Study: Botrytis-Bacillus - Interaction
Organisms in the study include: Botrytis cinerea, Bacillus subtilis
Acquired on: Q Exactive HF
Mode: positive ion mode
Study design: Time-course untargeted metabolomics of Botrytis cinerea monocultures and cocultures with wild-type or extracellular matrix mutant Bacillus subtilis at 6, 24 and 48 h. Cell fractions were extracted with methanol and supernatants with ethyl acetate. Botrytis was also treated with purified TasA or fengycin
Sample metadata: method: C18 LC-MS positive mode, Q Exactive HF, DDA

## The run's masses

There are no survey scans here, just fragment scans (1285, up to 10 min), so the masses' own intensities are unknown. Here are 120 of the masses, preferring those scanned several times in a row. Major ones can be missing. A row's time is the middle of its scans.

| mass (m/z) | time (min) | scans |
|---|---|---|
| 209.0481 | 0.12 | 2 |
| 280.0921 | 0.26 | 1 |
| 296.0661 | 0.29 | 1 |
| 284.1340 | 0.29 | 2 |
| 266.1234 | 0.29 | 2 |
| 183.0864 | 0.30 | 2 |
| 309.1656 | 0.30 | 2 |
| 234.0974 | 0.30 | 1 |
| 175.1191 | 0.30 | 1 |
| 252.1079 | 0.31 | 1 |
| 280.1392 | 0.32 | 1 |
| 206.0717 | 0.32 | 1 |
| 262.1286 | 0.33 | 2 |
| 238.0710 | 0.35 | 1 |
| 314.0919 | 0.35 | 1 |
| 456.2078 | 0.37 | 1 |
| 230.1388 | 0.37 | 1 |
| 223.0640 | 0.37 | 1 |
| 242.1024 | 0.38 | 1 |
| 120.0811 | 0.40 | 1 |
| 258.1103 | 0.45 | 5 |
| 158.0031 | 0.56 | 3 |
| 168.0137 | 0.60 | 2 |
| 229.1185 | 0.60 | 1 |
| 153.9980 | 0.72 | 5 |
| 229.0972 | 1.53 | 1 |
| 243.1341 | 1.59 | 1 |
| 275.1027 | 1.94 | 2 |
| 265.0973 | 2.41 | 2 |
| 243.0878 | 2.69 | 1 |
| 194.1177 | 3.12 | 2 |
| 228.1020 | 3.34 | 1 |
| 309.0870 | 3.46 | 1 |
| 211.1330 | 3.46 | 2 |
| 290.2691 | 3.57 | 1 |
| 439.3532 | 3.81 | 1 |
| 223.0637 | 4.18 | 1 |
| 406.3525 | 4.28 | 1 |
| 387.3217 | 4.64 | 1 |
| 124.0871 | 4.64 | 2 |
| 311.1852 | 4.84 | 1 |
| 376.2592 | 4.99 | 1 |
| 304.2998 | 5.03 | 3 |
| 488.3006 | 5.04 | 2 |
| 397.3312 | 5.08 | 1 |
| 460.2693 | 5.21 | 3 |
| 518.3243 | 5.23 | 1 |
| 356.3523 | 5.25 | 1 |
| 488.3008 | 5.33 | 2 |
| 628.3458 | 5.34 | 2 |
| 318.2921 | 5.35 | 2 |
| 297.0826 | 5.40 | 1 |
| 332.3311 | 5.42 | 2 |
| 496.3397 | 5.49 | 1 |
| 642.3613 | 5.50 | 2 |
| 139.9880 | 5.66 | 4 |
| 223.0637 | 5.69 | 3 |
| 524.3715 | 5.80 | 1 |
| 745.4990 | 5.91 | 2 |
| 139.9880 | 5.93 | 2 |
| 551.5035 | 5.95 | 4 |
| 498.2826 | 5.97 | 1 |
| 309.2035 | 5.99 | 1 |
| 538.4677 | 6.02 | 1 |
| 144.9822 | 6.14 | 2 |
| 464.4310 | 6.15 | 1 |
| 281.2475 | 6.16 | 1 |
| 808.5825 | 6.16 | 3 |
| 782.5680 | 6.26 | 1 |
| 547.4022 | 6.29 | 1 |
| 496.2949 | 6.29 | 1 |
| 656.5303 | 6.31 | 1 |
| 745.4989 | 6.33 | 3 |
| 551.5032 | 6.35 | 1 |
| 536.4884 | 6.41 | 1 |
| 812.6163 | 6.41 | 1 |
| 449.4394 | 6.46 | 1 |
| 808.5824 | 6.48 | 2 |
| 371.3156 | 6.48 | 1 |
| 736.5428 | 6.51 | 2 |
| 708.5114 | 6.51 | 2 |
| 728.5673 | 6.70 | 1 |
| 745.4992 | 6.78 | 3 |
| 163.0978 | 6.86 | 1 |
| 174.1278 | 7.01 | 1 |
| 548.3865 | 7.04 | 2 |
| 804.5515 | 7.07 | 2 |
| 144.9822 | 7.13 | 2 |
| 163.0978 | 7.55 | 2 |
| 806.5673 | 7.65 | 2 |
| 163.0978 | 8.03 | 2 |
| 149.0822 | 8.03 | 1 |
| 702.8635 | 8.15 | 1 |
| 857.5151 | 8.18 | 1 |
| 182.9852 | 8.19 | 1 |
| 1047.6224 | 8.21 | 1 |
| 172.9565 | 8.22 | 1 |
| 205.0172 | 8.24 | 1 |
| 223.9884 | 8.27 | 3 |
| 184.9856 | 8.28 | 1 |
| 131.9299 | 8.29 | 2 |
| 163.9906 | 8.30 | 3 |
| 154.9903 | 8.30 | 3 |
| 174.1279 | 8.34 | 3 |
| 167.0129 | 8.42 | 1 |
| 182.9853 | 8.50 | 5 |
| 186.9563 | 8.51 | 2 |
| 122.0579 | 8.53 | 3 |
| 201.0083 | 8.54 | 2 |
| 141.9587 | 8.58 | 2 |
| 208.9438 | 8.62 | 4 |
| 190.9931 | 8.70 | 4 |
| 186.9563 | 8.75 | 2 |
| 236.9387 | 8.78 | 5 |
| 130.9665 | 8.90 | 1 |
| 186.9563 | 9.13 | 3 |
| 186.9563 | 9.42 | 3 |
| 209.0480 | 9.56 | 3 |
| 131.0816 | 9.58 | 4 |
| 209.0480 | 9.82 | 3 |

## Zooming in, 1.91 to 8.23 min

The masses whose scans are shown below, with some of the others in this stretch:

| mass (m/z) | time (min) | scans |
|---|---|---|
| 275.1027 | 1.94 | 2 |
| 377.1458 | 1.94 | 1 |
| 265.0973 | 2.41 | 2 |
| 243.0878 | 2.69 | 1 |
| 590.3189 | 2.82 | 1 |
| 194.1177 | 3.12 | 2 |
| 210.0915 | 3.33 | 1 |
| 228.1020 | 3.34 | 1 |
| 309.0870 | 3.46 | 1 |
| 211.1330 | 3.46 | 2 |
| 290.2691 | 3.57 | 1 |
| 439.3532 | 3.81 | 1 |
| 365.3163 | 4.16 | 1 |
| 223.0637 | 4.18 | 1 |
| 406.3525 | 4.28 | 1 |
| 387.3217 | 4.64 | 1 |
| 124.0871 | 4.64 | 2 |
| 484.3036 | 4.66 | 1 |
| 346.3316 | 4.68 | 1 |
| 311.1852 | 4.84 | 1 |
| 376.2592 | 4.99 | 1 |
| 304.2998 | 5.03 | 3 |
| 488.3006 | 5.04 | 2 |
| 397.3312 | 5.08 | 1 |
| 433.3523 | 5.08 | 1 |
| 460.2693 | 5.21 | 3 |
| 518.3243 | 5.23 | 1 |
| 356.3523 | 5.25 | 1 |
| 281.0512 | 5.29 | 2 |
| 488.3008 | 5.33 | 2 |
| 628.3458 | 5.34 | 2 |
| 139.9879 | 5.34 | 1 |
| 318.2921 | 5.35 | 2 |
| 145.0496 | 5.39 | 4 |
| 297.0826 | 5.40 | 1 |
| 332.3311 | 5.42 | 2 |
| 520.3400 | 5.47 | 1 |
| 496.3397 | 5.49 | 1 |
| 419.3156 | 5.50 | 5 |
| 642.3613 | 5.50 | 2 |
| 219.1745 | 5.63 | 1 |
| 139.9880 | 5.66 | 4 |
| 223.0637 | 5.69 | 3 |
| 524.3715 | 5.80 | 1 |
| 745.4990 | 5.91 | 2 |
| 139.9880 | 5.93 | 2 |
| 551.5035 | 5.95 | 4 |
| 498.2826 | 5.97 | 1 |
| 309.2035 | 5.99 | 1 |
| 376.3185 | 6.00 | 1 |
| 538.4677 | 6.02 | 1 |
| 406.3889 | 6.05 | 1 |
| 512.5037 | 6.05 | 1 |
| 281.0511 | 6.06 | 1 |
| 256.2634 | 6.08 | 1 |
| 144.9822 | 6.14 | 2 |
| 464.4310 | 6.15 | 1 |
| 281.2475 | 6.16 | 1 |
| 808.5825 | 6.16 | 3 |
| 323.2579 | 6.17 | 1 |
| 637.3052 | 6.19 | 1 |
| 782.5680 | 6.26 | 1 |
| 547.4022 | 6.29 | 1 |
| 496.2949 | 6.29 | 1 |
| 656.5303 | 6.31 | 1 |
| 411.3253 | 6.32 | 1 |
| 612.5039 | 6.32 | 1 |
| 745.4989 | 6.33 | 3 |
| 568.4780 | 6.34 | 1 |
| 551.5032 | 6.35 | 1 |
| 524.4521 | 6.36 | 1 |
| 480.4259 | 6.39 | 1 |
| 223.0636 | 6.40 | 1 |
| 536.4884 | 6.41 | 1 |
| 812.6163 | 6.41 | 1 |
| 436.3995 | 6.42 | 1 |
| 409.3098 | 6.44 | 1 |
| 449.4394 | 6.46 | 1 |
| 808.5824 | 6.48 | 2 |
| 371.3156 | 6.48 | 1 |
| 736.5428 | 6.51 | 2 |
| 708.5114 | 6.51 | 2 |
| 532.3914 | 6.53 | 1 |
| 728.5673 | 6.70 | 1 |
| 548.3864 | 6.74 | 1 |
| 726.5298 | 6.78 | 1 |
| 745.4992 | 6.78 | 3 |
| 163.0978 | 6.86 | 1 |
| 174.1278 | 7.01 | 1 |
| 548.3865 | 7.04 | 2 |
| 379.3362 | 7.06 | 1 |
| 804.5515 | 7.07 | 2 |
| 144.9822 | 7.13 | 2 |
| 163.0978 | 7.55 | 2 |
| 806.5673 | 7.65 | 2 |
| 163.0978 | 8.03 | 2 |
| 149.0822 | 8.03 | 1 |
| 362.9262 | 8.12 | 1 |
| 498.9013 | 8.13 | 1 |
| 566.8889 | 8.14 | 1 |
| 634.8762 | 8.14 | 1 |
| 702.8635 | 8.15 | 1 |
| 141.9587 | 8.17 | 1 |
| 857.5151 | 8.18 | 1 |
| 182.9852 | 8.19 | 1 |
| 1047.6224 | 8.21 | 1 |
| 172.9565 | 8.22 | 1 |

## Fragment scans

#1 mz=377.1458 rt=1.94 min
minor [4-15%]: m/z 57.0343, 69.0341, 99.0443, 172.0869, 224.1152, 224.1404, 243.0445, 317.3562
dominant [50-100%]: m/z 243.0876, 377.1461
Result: Likely Riboflavin, Cc1cc2nc3c(=O)[nH]c(=O)nc-3n(CC(O)C(O)C(O)CO)c2cc1C (C17H20N4O6, [M+H]+).
Assigned peaks:
  m/z 57.0343 C3H5O+
  m/z 69.0341 C4H5O+
  m/z 99.0443 C5H7O2+
  m/z 172.0869 C10H10N3+
  m/z 224.1404 C11H18N3O2+
  m/z 377.1461 precursor
Structure candidates for C17H20N4O6 [M+H]+, most likely first:
  Riboflavin, Cc1cc2nc3c(=O)[nH]c(=O)nc-3n(CC(O)C(O)C(O)CO)c2cc1C: 0.88
  none of these: 0.12

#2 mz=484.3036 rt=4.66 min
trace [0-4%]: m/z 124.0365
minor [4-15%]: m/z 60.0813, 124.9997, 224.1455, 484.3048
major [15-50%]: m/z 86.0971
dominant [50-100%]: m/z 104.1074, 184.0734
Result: Tentatively the lipid LPC 14:0;O (C22H46NO8P, [M+H]+).
Assigned peaks:
  m/z 60.0813 C3H10N+
  m/z 86.0971 C5H12N+
  m/z 104.1074 C5H14NO+
  m/z 124.9997 C2H6O4P+
  m/z 184.0734 C5H15NO4P+
  m/z 484.3048 precursor

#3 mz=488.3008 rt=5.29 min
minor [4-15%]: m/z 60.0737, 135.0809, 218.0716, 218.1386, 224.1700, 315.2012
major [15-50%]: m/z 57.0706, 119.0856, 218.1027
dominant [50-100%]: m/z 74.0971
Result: Ion formula probably C28H42NO6+. This scan alone may not settle the call.
Assigned peaks:
  m/z 57.0706 C4H9+
  m/z 74.0971 C4H12N+
  m/z 119.0856 C9H11+
  m/z 135.0809 C9H11O+
  m/z 218.1027 C9H16NO5+
  m/z 218.1386 C10H20NO4+

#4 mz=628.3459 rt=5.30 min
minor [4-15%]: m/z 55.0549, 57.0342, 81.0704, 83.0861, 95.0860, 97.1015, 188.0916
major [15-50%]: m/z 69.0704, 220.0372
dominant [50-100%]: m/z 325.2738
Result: Ion formula probably C28H55NO12P+. Likely class: Glycerophospholipids. This scan alone may not settle the call.
Assigned peaks:
  m/z 55.0549 C4H7+
  m/z 57.0342 C3H5O+
  m/z 69.0704 C5H9+
  m/z 81.0704 C6H9+
  m/z 83.0861 C6H11+
  m/z 95.0860 C7H11+
  m/z 97.1015 C7H13+
  m/z 188.0916 C8H14NO4+
  m/z 220.0372 C7H11NO5P+
  m/z 325.2738 C20H37O3+

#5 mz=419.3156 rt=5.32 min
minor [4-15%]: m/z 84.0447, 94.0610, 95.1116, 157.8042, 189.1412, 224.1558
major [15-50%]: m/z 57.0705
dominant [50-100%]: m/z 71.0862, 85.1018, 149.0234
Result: C26H43O4+; most likely C26H42O4 as [M+H]+. No structure assigned. Likely class: Benzene and substituted derivatives.
Assigned peaks:
  m/z 57.0705 C4H9+
  m/z 71.0862 C5H11+
  m/z 85.1018 C6H13+
  m/z 149.0234 C8H5O3+
  m/z 224.1558 C17H20+•

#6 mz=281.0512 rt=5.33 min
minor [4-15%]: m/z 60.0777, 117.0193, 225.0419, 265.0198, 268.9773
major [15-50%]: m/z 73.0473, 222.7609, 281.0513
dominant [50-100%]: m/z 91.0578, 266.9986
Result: Likely siloxane background ion.

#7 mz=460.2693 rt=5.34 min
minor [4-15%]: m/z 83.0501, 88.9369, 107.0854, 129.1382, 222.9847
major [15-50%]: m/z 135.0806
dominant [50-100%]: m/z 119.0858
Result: Ion formula C26H38NO6+; adduct and structure open. This scan alone may not settle the call.
Assigned peaks:
  m/z 83.0501 C5H7O+
  m/z 107.0854 C8H11+
  m/z 119.0858 C9H11+
  m/z 135.0806 C9H11O+

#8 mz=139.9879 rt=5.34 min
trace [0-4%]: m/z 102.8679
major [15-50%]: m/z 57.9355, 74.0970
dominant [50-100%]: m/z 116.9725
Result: Likely inorganic or metal-containing ion.

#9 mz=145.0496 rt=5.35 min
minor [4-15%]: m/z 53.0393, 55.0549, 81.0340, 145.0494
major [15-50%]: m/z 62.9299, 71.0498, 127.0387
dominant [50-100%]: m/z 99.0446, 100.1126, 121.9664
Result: Ion formula C6H9O4+; adduct and structure open. May be an in-source fragment.

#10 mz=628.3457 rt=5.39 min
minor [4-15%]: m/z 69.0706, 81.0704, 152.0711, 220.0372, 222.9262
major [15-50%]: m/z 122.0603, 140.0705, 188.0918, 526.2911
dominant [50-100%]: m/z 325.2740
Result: C28H55NO12P+; most likely C28H54NO12P as [M+H]+. No structure assigned.
Assigned peaks:
  m/z 69.0706 C5H9+
  m/z 81.0704 C6H9+
  m/z 122.0603 C7H8NO+
  m/z 140.0705 C7H10NO2+
  m/z 152.0711 C8H10NO2+
  m/z 188.0918 C8H14NO4+
  m/z 220.0372 C7H11NO5P+
  m/z 325.2740 C20H37O3+

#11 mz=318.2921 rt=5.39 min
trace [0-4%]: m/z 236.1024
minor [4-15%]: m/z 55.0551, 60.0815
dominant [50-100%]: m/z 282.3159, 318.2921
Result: Ion formula probably C19H41ClN+. Likely class: Organonitrogen compounds.
Assigned peaks:
  m/z 55.0551 C4H7+
  m/z 60.0815 C3H10N+
  m/z 282.3159 C19H40N+ (loss of HCl)
  m/z 318.2921 precursor

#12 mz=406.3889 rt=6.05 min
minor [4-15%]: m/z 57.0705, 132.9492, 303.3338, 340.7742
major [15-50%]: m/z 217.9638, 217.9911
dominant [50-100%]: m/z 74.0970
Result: Ion formula probably C23H52NO4+. This scan alone may not settle the call.
Assigned peaks:
  m/z 57.0705 C4H9+
  m/z 74.0970 C4H12N+

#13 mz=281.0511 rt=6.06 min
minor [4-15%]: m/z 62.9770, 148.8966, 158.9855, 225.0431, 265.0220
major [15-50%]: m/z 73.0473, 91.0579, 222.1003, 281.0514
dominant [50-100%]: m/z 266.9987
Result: Likely siloxane background ion.

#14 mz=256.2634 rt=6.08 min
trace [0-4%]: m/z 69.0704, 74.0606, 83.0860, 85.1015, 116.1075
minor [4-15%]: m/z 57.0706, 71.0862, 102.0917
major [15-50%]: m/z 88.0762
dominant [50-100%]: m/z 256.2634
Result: [M+H]+ of C16H33NO; probably Palmitamide, CCCCCCCCCCCCCCCC(N)=O or a near isomer. Likely class: Fatty Acyls.
Assigned peaks:
  m/z 57.0706 C4H9+
  m/z 69.0704 C5H9+
  m/z 71.0862 C5H11+
  m/z 74.0606 C3H8NO+
  m/z 83.0860 C6H11+
  m/z 85.1015 C6H13+
  m/z 88.0762 C4H10NO+
  m/z 102.0917 C5H12NO+
  m/z 116.1075 C6H14NO+
  m/z 256.2634 precursor

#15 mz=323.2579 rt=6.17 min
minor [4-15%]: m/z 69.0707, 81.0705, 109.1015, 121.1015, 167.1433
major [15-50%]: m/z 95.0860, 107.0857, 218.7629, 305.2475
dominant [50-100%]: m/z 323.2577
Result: C20H35O3+; most likely C20H34O3 as [M+H]+. No structure assigned. Likely class: Hydroxy acids and derivatives.
Assigned peaks:
  m/z 69.0707 C5H9+
  m/z 81.0705 C6H9+
  m/z 95.0860 C7H11+
  m/z 107.0857 C8H11+
  m/z 109.1015 C8H13+
  m/z 121.1015 C9H13+
  m/z 167.1433 C11H19O+
  m/z 305.2475 C20H33O2+ (loss of H2O)
  m/z 323.2577 precursor
Structure candidates for C20H34O3 [M+H]+, most likely first:
  CCCc1oc(CCCCCCCCCCC(=O)O)c(C)c1C: 0.19
  CCCCCc1oc(CCCCCCCCC(=O)O)c(C)c1C: 0.10
  none of these: 0.71

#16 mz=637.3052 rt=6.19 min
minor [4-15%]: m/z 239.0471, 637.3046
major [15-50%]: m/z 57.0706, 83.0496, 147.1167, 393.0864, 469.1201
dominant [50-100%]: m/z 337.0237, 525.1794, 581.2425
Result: Ion formula probably C33H51O8P2+.
Assigned peaks:
  m/z 57.0706 C4H9+
  m/z 83.0496 C5H7O+
  m/z 147.1167 C11H15+
  m/z 239.0471 C11H12O4P+
  m/z 337.0237 C11H15O8P2+
  m/z 393.0864 C15H23O8P2+
  m/z 469.1201 C21H27O8P2+
  m/z 637.3046 precursor

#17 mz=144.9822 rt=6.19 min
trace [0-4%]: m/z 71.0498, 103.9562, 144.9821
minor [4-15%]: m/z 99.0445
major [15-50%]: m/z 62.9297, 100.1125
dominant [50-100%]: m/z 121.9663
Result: Likely inorganic or metal-containing ion.

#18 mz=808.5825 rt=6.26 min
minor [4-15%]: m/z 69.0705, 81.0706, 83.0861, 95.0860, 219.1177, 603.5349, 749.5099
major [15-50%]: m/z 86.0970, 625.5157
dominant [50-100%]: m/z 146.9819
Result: C44H84NNaO8P+; most likely C44H84NO8P as [M+Na]+. No structure assigned. Likely class: Glycerophospholipids.
Assigned peaks:
  m/z 69.0705 C5H9+
  m/z 81.0706 C6H9+
  m/z 83.0861 C6H11+
  m/z 86.0970 C5H12N+
  m/z 95.0860 C7H11+
  m/z 146.9819 C2H5NaO4P+
  m/z 219.1177 C17H15+
  m/z 749.5099 C41H75NaO8P+ (loss of C3H9N)

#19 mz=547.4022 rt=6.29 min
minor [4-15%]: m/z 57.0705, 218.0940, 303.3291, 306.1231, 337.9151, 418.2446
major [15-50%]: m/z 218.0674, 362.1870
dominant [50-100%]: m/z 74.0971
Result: Fragments with one fitting formula: 74.0971 C4H12N+, 57.0705 C4H9+. No formula scored well. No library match.

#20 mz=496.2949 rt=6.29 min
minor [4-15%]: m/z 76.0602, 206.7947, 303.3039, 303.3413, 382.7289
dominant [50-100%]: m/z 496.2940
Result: Ion formula probably C28H44NNaO3P+. This ion alone may not settle the call.

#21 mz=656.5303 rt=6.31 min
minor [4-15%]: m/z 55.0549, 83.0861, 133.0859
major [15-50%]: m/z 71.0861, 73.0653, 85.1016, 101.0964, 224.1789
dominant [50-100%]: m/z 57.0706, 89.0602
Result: [M+NH4]+ of C34H70O10; a weak lead is CCCCCCCCCCCCCCCCOCCOCCOCCOCCOCCOCCOCCOCCOCCO or something close to it. Likely class: Organooxygen compounds.
Assigned peaks:
  m/z 55.0549 C4H7+
  m/z 57.0706 C4H9+
  m/z 71.0861 C5H11+
  m/z 73.0653 C4H9O+
  m/z 83.0861 C6H11+
  m/z 85.1016 C6H13+
  m/z 101.0964 C6H13O+

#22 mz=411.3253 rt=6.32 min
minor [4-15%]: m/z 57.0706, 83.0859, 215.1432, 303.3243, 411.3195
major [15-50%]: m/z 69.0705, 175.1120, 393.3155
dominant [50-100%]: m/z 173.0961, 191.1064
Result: Ion formula C28H43O2+; adduct and structure open. Likely class: Steroids and steroid derivatives.
Assigned peaks:
  m/z 57.0706 C4H9+
  m/z 69.0705 C5H9+
  m/z 83.0859 C6H11+
  m/z 173.0961 C12H13O+
  m/z 175.1120 C12H15O+
  m/z 191.1064 C12H15O2+
  m/z 215.1432 C15H19O+
  m/z 393.3155 C28H41O+ (loss of H2O)
Structure candidates, most likely first:
  Ergosterol peroxide, CC(C)C(C)C=CC(C)C1CCC2C1(C)CCC1C23C=CC2(CC(O)CCC12C)OO3 as [M+H-H2O]+: 0.26
  C=C(CCC(C)C1CCC2C3=C(CCC21C)C1(C)CCC(O)CC1=CC3=O)C(C)C as [M+H]+ (in silico): 0.12
  none of these: 0.62

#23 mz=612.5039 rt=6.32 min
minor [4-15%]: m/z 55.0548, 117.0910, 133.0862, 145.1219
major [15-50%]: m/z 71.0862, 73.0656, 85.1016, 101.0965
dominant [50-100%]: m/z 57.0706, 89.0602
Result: [M+NH4]+ of C32H66O9; a weak lead is CCCCCCCCCCCCOCCOCCOCCOCCOCCOCCOCCOCCOCCCC or something close to it. Likely class: Organooxygen compounds.
Assigned peaks:
  m/z 55.0548 C4H7+
  m/z 57.0706 C4H9+
  m/z 71.0862 C5H11+
  m/z 73.0656 C4H9O+
  m/z 85.1016 C6H13+
  m/z 101.0965 C6H13O+
  m/z 117.0910 C6H13O2+
  m/z 145.1219 C8H17O2+

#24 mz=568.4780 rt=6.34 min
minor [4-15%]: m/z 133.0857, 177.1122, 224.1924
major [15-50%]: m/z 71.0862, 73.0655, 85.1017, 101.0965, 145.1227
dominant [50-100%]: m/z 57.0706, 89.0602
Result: [M+NH4]+ of C30H62O8; a weak lead is CCCCCCCCCCCCOCCOCCOCCOCCOCCOCCOCCOCCCC or something close to it. Likely class: Organooxygen compounds.
Assigned peaks:
  m/z 57.0706 C4H9+
  m/z 71.0862 C5H11+
  m/z 73.0655 C4H9O+
  m/z 85.1017 C6H13+
  m/z 101.0965 C6H13O+
  m/z 145.1227 C8H17O2+

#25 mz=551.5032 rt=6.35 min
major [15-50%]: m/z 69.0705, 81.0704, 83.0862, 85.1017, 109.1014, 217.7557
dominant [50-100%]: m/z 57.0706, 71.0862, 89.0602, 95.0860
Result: Ion formula probably C35H67O4+.
Assigned peaks:
  m/z 57.0706 C4H9+
  m/z 69.0705 C5H9+
  m/z 71.0862 C5H11+
  m/z 81.0704 C6H9+
  m/z 83.0862 C6H11+
  m/z 85.1017 C6H13+
  m/z 95.0860 C7H11+
  m/z 109.1014 C8H13+

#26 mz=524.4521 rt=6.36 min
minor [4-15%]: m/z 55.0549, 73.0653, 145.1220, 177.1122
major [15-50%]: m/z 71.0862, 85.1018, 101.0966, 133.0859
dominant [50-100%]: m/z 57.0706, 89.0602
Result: [M+NH4]+ of C28H58O7; a weak lead is CCCCCCCCCCCCOCCOCCOCCOCCOCCOCCOCCCC or something close to it. Likely class: Organooxygen compounds.
Assigned peaks:
  m/z 55.0549 C4H7+
  m/z 57.0706 C4H9+
  m/z 71.0862 C5H11+
  m/z 73.0653 C4H9O+
  m/z 85.1018 C6H13+
  m/z 101.0966 C6H13O+
  m/z 145.1220 C8H17O2+

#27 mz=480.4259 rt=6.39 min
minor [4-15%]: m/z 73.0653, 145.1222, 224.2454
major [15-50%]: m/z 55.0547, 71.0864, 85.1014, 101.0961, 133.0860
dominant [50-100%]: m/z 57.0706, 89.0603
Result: [M+NH4]+ of C26H54O6; a weak lead is CCCCCCCCCCCCOCCOCCOCCOCCOCCOCCCC or something close to it.
Assigned peaks:
  m/z 55.0547 C4H7+
  m/z 57.0706 C4H9+
  m/z 71.0864 C5H11+
  m/z 73.0653 C4H9O+
  m/z 85.1014 C6H13+
  m/z 101.0961 C6H13O+
  m/z 145.1222 C8H17O2+

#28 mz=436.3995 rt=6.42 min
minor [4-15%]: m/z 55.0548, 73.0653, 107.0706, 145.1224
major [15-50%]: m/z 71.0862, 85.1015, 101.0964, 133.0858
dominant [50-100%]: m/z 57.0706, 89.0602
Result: [M+NH4]+ of C24H50O5; a weak lead is 1-[2-[2-[2-(2-butoxyethoxy)ethoxy]ethoxy]ethoxy]dodecane, CCCCCCCCCCCCOCCOCCOCCOCCOCCCC or something close to it. Likely class: Organooxygen compounds.
Assigned peaks:
  m/z 55.0548 C4H7+
  m/z 57.0706 C4H9+
  m/z 71.0862 C5H11+
  m/z 73.0653 C4H9O+
  m/z 85.1015 C6H13+
  m/z 101.0964 C6H13O+
  m/z 107.0706 C4H11O3+
  m/z 145.1224 C8H17O2+

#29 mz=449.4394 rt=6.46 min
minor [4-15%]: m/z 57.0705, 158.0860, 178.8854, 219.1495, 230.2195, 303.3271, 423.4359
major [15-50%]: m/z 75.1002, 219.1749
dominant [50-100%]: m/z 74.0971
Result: Fragments with one fitting formula: 74.0971 C4H12N+, 57.0705 C4H9+. No formula scored well. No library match.

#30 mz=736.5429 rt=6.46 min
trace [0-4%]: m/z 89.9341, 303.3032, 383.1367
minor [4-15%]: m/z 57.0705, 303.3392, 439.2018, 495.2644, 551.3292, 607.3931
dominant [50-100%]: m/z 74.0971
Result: Ion formula probably C51H71NNaO+. This scan alone may not settle the call.
Assigned peaks:
  m/z 57.0705 C4H9+
  m/z 74.0971 C4H12N+
  m/z 551.3292 C39H44NaO+
  m/z 607.3931 C43H52NaO+

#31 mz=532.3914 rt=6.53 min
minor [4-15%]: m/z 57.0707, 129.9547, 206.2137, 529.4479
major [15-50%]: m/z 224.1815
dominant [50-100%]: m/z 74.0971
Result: Ion formula C32H55NO3P+; adduct and structure open. Likely class: Benzene and substituted derivatives. This scan alone may not settle the call.
Assigned peaks:
  m/z 57.0707 C4H9+

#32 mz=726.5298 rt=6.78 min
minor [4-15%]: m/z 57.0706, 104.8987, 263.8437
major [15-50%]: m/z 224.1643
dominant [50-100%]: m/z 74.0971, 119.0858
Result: Fragments with one fitting formula: 119.0858 C9H11+, 74.0971 C4H12N+. No formula scored well. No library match.

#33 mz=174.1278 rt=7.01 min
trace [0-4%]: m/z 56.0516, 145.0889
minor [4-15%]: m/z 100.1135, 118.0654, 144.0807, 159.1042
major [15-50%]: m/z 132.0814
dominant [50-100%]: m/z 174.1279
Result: [M+H]+ of C12H15N; probably 2,2,4-Trimethyl-1,2-dihydroquinoline, CC1=CC(C)(C)Nc2ccccc21 or a near isomer.
Assigned peaks:
  m/z 118.0654 C8H8N+ (loss of C4H8)
  m/z 132.0814 C9H10N+ (loss of C3H6)
  m/z 144.0807 C10H10N+ (loss of C2H6)
  m/z 145.0889 C10H11N+•
  m/z 159.1042 C11H13N+•
  m/z 174.1279 precursor
Structure candidates for C12H15N [M+H]+, most likely first:
  2,2,4-Trimethyl-1,2-dihydroquinoline, CC1=CC(C)(C)Nc2ccccc21: 0.40
  none of these: 0.60

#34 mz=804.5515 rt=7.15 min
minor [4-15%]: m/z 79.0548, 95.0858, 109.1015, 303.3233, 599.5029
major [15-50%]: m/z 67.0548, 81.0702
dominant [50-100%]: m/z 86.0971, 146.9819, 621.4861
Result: Tentatively the lipid PC 36:4 (C44H80NO8P, [M+Na]+).
Assigned peaks:
  m/z 67.0548 C5H7+
  m/z 79.0548 C6H7+
  m/z 81.0702 C6H9+
  m/z 86.0971 C5H12N+
  m/z 95.0858 C7H11+
  m/z 109.1015 C8H13+
  m/z 146.9819 C2H5NaO4P+
  m/z 599.5029 C37H68NaO4+

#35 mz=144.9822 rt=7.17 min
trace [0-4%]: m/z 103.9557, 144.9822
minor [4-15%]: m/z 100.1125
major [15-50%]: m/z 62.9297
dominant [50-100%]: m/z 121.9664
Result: Likely inorganic or metal-containing ion.

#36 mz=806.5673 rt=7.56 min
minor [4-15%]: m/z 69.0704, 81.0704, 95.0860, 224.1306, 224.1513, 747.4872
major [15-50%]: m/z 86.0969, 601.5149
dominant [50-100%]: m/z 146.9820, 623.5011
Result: C44H82NNaO8P+; most likely C44H82NO8P as [M+Na]+. No structure assigned. Likely class: Glycerophospholipids.
Assigned peaks:
  m/z 69.0704 C5H9+
  m/z 81.0704 C6H9+
  m/z 86.0969 C5H12N+
  m/z 95.0860 C7H11+
  m/z 146.9820 C2H5NaO4P+

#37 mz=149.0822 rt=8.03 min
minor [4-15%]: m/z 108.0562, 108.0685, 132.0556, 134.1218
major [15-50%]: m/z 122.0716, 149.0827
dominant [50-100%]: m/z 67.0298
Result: C7H9N4+; most likely C7H8N4 as [M+H]+. No structure assigned.
Assigned peaks:
  m/z 67.0298 C3H3N2+ (loss of C4H6N2)
  m/z 108.0562 C5H6N3+ (loss of C2H3N)
  m/z 108.0685 C6H8N2+•
  m/z 122.0716 C6H8N3+ (loss of HCN)
  m/z 132.0556 C7H6N3+ (loss of NH3)
  m/z 149.0827 precursor
Structure candidates for C7H8N4 [M+H]+, most likely first:
  (2,6-dimethylpyrimidin-4-yl)cyanamide, Cc1cc(NC#N)nc(C)n1: 0.14
  5,7-dimethyl-[1,2,4]triazolo[1,5-a]pyrimidine, Cc1cc(C)n2ncnc2n1: 0.10
  5,7-dimethyl-[1,2,4]triazolo[4,3-c]pyrimidine, Cc1cc2nncn2c(C)n1: 0.05
  5,7-Dimethyl-[1,2,4]triazolo[4,3-a]pyrimidine, Cc1cc(C)n2cnnc2n1: 0.03
  none of these: 0.68

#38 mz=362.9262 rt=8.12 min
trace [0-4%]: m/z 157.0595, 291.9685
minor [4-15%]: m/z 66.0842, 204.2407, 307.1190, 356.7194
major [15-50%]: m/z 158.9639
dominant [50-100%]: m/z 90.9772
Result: Likely salt cluster ion.

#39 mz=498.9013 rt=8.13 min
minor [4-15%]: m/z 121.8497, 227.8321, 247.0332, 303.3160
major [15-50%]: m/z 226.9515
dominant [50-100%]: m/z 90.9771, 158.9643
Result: Likely salt cluster ion.

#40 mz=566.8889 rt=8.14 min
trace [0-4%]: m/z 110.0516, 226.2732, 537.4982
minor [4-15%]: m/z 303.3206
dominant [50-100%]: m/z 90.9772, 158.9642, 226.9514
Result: Likely salt cluster ion.

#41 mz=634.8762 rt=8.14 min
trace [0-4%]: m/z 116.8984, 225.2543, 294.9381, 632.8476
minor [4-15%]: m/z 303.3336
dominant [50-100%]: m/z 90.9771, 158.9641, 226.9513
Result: Likely salt cluster ion.

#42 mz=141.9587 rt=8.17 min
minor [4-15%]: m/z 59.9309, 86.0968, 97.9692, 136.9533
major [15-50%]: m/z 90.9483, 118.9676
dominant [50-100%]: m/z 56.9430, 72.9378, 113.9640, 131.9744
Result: Likely inorganic or metal-containing ion.

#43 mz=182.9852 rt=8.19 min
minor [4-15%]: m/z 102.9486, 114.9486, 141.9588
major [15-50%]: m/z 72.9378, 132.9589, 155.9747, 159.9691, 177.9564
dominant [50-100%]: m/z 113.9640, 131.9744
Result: Likely inorganic or metal-containing ion.

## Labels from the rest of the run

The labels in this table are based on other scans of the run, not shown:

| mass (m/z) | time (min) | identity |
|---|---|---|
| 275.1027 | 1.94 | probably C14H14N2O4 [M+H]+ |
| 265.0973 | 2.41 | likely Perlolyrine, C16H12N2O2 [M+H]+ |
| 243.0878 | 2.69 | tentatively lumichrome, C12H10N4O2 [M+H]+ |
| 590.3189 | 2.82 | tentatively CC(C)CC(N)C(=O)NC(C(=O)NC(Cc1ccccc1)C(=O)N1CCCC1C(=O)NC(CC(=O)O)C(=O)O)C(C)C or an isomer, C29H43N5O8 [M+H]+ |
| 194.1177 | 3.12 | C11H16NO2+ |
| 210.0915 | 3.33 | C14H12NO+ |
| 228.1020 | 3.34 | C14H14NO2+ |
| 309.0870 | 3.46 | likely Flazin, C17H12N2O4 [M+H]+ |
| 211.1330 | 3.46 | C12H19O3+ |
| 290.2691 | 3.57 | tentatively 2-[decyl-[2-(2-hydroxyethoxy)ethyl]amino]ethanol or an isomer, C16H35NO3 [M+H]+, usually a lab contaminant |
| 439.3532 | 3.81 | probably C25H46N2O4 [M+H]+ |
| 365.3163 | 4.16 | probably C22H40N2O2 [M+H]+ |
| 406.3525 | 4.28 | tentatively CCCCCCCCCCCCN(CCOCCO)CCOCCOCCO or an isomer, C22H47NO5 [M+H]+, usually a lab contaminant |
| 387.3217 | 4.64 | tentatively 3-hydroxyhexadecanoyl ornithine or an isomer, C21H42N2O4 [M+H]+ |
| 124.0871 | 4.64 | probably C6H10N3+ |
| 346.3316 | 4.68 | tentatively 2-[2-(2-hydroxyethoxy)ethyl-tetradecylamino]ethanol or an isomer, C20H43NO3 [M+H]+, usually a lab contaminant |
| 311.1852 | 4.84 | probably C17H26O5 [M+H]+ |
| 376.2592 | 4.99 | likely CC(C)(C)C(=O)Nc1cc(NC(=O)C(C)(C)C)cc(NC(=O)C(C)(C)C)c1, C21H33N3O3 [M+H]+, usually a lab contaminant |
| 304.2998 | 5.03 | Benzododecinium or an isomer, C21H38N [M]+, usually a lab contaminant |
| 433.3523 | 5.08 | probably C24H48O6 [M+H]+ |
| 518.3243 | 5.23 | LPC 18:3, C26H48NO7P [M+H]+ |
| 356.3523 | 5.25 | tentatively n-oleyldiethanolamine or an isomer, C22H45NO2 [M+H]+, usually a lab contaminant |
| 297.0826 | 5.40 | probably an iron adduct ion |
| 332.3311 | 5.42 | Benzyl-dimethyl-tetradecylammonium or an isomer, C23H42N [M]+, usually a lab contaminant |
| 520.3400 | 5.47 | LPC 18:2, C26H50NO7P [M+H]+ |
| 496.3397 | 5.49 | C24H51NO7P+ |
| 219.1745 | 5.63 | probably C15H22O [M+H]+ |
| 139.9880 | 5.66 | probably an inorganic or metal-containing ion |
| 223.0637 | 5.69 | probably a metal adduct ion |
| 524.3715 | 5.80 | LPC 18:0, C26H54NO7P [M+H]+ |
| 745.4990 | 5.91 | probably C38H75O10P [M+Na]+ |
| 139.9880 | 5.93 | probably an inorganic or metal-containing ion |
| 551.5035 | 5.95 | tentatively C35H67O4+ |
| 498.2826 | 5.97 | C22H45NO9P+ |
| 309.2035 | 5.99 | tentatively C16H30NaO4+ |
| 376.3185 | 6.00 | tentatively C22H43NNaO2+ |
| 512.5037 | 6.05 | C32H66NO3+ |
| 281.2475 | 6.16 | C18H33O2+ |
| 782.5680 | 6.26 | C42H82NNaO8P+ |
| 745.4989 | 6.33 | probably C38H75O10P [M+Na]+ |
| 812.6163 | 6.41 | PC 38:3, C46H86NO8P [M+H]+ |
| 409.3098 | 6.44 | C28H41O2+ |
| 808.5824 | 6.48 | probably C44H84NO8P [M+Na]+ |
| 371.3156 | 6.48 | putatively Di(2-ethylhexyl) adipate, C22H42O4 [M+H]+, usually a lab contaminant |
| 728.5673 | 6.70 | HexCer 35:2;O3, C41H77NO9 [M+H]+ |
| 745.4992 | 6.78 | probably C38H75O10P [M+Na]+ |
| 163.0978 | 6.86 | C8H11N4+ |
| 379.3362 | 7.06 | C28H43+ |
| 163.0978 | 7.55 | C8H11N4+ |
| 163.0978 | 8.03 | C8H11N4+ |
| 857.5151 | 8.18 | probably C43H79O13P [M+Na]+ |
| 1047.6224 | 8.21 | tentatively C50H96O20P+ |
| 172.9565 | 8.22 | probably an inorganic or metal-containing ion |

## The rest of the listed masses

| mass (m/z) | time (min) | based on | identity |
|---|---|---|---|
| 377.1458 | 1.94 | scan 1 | likely Riboflavin, C17H20N4O6 [M+H]+ |
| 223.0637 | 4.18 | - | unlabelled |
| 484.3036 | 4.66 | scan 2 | tentatively LPC 14:0;O, C22H46NO8P [M+H]+ |
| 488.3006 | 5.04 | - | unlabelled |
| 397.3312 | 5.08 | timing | probably [M+H-2H2O]+ of the molecule that gives 433.3523 (C24H48O6) |
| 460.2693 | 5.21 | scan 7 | probably C26H38NO6+ |
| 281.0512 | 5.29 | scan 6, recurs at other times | probably a siloxane background ion (perhaps background, or a peak's tail) |
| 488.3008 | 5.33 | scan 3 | tentatively C28H42NO6+ |
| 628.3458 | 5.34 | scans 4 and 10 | probably C28H54NO12P [M+H]+ |
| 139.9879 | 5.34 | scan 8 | probably an inorganic or metal-containing ion |
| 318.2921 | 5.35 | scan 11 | tentatively C19H41ClN+ |
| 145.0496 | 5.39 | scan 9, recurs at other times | probably C6H9O4+ (perhaps background, or a peak's tail) |
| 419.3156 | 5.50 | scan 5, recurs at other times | probably C26H42O4 [M+H]+ (perhaps background, or a peak's tail) |
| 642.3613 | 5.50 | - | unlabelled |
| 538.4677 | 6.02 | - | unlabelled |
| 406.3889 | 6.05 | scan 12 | tentatively C23H52NO4+ |
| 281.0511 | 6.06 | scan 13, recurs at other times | probably a siloxane background ion (perhaps background, or a peak's tail) |
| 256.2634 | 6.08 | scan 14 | likely Palmitamide or an isomer, C16H33NO [M+H]+, usually a lab contaminant |
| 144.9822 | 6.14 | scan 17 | probably an inorganic or metal-containing ion |
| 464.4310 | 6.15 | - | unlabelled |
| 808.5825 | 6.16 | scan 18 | probably C44H84NO8P [M+Na]+ |
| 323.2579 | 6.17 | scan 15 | probably C20H34O3 [M+H]+ |
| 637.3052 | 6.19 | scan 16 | tentatively C33H51O8P2+ |
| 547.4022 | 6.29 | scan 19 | unlabelled |
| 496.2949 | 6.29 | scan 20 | tentatively C28H44NNaO3P+ |
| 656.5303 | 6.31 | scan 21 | tentatively CCCCCCCCCCCCCCCCOCCOCCOCCOCCOCCOCCOCCOCCOCCO or an isomer, C34H70O10 [M+NH4]+, usually a lab contaminant |
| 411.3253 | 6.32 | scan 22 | C28H43O2+ |
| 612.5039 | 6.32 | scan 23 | tentatively CCCCCCCCCCCCOCCOCCOCCOCCOCCOCCOCCOCCOCCCC or an isomer, C32H66O9 [M+NH4]+, usually a lab contaminant |
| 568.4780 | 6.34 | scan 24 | tentatively CCCCCCCCCCCCOCCOCCOCCOCCOCCOCCOCCOCCCC or an isomer, C30H62O8 [M+NH4]+, usually a lab contaminant |
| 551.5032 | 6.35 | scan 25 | tentatively C35H67O4+ |
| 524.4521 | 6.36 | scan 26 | tentatively CCCCCCCCCCCCOCCOCCOCCOCCOCCOCCOCCCC or an isomer, C28H58O7 [M+NH4]+, usually a lab contaminant |
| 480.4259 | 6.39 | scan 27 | tentatively CCCCCCCCCCCCOCCOCCOCCOCCOCCOCCCC or an isomer, C26H54O6 [M+NH4]+, usually a lab contaminant |
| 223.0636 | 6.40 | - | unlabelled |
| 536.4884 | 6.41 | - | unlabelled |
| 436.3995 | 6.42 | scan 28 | tentatively 1-[2-[2-[2-(2-butoxyethoxy)ethoxy]ethoxy]ethoxy]dodecane or an isomer, C24H50O5 [M+NH4]+, usually a lab contaminant |
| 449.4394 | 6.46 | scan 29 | unlabelled |
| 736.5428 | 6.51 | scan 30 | tentatively C51H71NNaO+ |
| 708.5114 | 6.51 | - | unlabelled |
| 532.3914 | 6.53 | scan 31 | probably C32H55NO3P+ |
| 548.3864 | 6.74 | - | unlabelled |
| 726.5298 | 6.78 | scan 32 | unlabelled |
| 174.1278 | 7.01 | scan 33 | likely 2,2,4-Trimethyl-1,2-dihydroquinoline or an isomer, C12H15N [M+H]+, usually a lab contaminant |
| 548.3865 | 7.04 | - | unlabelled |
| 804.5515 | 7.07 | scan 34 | tentatively PC 36:4, C44H80NO8P [M+Na]+ |
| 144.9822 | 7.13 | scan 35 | probably an inorganic or metal-containing ion |
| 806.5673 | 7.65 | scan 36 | probably C44H82NO8P [M+Na]+ |
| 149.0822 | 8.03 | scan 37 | probably C7H8N4 [M+H]+ |
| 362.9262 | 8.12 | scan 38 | probably a salt cluster ion |
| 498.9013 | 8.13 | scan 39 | probably a salt cluster ion |
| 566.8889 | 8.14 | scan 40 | probably a salt cluster ion |
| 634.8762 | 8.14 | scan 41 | probably a salt cluster ion |
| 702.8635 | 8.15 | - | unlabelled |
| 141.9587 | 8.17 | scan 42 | probably an inorganic or metal-containing ion |
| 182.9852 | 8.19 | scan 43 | probably an inorganic or metal-containing ion |

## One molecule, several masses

- At 5.08 min, 2 masses probably come from one molecule, C24H48O6: 433.3523 [M+H]+ and 397.3312 [M+H-2H2O]+.